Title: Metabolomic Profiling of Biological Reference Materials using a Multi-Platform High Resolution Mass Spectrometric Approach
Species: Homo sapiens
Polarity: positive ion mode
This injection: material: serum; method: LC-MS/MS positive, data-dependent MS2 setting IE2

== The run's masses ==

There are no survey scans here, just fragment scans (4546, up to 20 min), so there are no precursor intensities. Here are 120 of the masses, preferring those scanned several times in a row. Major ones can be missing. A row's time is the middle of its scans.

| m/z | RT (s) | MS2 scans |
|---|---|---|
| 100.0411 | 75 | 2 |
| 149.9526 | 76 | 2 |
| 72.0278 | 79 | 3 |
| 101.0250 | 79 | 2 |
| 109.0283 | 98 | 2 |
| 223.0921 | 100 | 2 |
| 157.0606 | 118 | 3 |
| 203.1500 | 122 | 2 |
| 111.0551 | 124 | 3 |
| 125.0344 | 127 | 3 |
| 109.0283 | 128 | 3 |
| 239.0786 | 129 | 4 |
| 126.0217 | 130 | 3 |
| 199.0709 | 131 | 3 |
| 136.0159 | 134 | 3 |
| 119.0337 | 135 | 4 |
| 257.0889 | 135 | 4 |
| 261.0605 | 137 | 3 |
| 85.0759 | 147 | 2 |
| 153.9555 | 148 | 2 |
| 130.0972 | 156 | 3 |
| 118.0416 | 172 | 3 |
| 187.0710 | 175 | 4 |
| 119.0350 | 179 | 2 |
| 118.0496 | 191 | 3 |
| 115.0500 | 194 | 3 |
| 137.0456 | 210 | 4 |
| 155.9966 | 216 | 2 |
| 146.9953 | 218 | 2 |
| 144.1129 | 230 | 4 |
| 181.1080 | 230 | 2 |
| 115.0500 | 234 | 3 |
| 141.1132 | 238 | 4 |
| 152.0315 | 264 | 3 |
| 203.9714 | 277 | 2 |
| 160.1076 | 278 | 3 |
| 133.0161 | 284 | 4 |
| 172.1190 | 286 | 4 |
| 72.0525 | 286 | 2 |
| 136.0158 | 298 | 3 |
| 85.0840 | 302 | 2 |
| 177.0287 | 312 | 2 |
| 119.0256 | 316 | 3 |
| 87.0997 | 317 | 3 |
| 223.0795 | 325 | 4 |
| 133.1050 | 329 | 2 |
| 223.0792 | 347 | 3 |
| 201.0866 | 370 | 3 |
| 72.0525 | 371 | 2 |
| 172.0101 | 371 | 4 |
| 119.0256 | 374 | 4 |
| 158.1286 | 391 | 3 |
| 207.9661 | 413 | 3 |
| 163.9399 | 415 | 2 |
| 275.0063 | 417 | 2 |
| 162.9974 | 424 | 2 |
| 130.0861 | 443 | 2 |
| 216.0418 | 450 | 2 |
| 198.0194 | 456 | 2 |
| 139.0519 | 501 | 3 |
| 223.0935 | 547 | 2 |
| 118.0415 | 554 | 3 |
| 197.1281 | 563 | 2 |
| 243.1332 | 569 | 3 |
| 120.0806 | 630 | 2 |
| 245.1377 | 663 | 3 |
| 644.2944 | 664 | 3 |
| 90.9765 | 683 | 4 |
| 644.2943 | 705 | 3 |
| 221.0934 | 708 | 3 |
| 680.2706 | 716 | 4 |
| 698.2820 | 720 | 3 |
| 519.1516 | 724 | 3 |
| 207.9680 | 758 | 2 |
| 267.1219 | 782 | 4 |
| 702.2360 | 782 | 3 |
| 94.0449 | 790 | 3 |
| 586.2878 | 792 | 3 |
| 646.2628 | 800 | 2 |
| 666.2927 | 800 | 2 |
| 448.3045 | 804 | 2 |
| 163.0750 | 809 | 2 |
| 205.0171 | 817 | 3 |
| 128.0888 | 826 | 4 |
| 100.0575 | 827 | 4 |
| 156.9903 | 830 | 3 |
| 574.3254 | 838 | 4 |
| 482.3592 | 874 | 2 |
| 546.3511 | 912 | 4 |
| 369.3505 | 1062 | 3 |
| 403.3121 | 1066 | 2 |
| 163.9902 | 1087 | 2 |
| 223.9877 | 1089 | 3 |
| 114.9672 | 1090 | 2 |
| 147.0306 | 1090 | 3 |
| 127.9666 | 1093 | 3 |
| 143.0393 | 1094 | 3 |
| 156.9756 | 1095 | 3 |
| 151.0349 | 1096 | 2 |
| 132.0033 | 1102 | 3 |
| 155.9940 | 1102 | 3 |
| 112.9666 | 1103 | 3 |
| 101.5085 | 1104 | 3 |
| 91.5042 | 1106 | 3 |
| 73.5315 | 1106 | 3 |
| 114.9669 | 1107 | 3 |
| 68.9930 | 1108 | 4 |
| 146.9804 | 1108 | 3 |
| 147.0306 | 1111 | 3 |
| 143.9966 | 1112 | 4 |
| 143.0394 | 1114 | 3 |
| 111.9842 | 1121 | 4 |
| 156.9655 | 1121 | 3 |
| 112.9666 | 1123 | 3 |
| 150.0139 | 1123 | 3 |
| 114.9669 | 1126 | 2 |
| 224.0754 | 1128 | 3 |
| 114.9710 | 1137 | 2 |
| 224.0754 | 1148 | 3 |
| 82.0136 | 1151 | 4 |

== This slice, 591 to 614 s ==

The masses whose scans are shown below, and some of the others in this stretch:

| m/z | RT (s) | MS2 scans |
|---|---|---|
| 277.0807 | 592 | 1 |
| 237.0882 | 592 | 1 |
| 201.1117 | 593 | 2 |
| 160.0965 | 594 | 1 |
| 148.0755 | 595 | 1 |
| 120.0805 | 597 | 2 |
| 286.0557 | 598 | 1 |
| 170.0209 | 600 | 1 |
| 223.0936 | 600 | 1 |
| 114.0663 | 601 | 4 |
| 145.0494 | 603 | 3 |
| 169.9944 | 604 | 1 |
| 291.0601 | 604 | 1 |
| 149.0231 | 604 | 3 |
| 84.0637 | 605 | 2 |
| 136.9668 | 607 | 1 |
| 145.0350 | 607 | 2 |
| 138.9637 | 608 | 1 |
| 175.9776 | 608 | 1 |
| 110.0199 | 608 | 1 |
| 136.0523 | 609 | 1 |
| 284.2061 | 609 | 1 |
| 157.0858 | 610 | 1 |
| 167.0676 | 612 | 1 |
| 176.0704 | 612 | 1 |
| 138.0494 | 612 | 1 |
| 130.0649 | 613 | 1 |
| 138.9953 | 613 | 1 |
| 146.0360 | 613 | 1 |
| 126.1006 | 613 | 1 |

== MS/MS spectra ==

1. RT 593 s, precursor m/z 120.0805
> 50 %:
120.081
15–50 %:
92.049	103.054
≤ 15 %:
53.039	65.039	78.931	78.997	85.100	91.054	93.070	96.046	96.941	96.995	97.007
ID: The ion is C8H10N+. Confidence 1.00.
Fragment ions:
  m/z 65.039 C5H5+ loss of C3H5N
  m/z 91.054 C7H7+ loss of CH3N
  m/z 92.049 C6H6N+ loss of C2H4
  m/z 93.070 C7H9+ loss of HCN
  m/z 103.054 C8H7+ loss of NH3
  m/z 120.081 C8H10N+ (precursor)

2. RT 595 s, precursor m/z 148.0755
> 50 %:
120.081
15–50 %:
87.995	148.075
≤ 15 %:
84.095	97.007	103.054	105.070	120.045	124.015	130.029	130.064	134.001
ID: The ion is C9H10NO+. Confidence 1.00.
Fragment ions:
  m/z 103.054 C8H7+ loss of CH3NO
  m/z 105.070 C8H9+ loss of HNCO
  m/z 120.045 C7H6NO+ loss of C2H4
  m/z 120.081 C8H10N+ loss of CO
  m/z 148.075 C9H10NO+ (precursor)
Candidates for C9H11NO2 [M+H-H2O]+, with the chance of each:
  Phenylalanine, NC(Cc1ccccc1)C(=O)O (0.18)
  other (0.82)

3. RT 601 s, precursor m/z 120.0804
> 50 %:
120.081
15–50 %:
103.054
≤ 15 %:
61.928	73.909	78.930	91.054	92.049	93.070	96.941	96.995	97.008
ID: The ion is C8H10N+.

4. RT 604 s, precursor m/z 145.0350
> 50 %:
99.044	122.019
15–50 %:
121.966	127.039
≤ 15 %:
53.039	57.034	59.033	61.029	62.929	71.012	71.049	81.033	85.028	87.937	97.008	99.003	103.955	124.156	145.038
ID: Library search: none. No confident formula. Small ions: 99.044 C5H7O2+, 71.049 C4H7O+.

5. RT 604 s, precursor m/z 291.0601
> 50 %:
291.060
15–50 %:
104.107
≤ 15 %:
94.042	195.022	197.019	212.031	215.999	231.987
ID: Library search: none. No confident formula. Neutral losses: C3H9N to 231.987.

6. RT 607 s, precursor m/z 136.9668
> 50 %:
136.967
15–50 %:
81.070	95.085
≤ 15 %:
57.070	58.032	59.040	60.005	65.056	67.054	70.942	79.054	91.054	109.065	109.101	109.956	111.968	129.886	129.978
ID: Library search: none. No confident formula. Neutral losses: HCN to 109.956.

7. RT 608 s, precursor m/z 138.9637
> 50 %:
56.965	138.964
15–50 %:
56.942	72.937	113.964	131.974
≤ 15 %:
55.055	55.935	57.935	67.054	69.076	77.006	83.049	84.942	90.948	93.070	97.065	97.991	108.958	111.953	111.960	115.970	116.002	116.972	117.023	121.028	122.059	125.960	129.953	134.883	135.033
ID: Reads as inorganic or metal-containing ion. Confidence 0.80.

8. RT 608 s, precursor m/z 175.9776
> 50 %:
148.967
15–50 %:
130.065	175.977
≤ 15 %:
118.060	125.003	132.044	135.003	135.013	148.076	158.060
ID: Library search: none. No confident formula. Neutral losses: HCN to 148.967.

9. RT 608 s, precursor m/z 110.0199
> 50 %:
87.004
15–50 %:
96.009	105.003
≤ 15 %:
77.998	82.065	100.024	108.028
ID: Reads as inorganic or metal-containing ion. Confidence 0.92.

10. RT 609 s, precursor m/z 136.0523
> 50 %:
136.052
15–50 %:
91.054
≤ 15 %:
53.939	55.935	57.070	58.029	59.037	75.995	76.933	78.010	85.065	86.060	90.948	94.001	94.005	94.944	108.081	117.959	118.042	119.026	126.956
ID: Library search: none. No confident formula. Neutral losses: C3H6 to 94.005. Small ions: 91.054 C7H7+, 86.060 C4H8NO+, 85.065 C5H9O+, 58.029 C2H4NO+, 57.070 C4H9+. Commonly read as 91.054 (benzyl or tropylium), though other structures fit.

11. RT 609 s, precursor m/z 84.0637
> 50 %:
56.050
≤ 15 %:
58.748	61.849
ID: C4H7N2+; most likely C4H6N2 as [M+H]+. No structure assigned. What was isolated is the M+1 isotope of that ion. Confidence 0.75.

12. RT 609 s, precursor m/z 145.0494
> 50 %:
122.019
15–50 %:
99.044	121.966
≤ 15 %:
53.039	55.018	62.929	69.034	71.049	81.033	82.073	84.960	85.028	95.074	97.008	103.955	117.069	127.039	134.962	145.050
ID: The ion is C6H9O4+. Much of the strong signal is not assigned to this ion.

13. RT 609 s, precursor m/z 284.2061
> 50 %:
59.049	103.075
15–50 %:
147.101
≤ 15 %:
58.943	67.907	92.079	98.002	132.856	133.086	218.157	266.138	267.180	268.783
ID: Likely 2,5,8,11,14,17-Hexaoxaoctadecane, COCCOCCOCCOCCOCCOC (C12H26O6, [M+NH4]+). Confidence 0.84. Class: Organooxygen compounds.
Fragment ions:
  m/z 59.049 C3H7O+
  m/z 103.075 C5H11O2+
  m/z 133.086 C6H13O3+
  m/z 147.101 C7H15O3+
  m/z 267.180 C12H27O6+ loss of NH3
Candidates for C12H26O6 [M+NH4]+, with the chance of each:
  2,5,8,11,14,17-Hexaoxaoctadecane, COCCOCCOCCOCCOCCOC (0.84)
  other (0.16)

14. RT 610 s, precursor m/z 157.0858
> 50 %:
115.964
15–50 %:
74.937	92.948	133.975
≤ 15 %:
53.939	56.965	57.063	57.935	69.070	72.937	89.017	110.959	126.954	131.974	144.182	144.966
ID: Reads as inorganic or metal-containing ion. Confidence 0.80.

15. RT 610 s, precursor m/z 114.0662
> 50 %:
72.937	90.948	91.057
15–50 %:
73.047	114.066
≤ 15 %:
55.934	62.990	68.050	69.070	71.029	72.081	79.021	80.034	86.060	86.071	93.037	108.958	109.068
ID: Best ion formula, uncertain: C4H8N3O+. The call may need more than this one scan. Much of the strong signal is not assigned to this ion.

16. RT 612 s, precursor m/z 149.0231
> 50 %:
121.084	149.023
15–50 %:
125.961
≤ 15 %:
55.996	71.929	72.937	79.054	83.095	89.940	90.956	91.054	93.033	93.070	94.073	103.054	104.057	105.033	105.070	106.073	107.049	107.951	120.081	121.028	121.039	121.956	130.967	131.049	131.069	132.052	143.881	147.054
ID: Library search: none. No confident formula. Neutral losses: CO to 121.028.

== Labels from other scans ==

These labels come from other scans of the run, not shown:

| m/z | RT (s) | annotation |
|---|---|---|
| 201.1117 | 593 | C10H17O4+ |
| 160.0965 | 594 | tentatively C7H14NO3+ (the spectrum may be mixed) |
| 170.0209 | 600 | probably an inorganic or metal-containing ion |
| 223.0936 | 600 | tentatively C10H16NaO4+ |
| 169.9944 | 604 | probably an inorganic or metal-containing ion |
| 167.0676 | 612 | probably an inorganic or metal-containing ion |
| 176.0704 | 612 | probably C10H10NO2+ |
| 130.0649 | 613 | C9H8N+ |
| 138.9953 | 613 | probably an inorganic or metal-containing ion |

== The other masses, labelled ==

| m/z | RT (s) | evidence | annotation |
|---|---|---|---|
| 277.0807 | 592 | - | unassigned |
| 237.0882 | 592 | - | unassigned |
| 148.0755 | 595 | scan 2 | C9H10NO+ |
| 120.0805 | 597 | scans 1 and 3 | C8H10N+ |
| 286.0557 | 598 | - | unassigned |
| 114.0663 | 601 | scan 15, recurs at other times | tentatively C4H8N3O+ (the spectrum may be mixed) (perhaps background, or a peak's tail) |
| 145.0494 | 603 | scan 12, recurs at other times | probably C6H9O4+ (the spectrum may be mixed) (perhaps background, or a peak's tail) |
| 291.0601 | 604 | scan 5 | unassigned |
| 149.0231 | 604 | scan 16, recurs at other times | unassigned (perhaps background, or a peak's tail) |
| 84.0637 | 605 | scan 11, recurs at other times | perhaps an isotope peak of C4H7N2+ (perhaps background, or a peak's tail) |
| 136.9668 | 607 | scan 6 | unassigned |
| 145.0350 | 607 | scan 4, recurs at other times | unassigned (perhaps background, or a peak's tail) |
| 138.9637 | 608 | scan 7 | probably an inorganic or metal-containing ion |
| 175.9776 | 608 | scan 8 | unassigned |
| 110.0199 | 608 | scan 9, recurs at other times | probably an inorganic or metal-containing ion (perhaps background, or a peak's tail) |
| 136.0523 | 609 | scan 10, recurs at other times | unassigned (perhaps background, or a peak's tail) |
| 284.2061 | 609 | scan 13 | likely 2,5,8,11,14,17-Hexaoxaoctadecane, C12H26O6 [M+NH4]+, usually a lab contaminant |
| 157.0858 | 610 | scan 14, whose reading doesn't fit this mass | unassigned |
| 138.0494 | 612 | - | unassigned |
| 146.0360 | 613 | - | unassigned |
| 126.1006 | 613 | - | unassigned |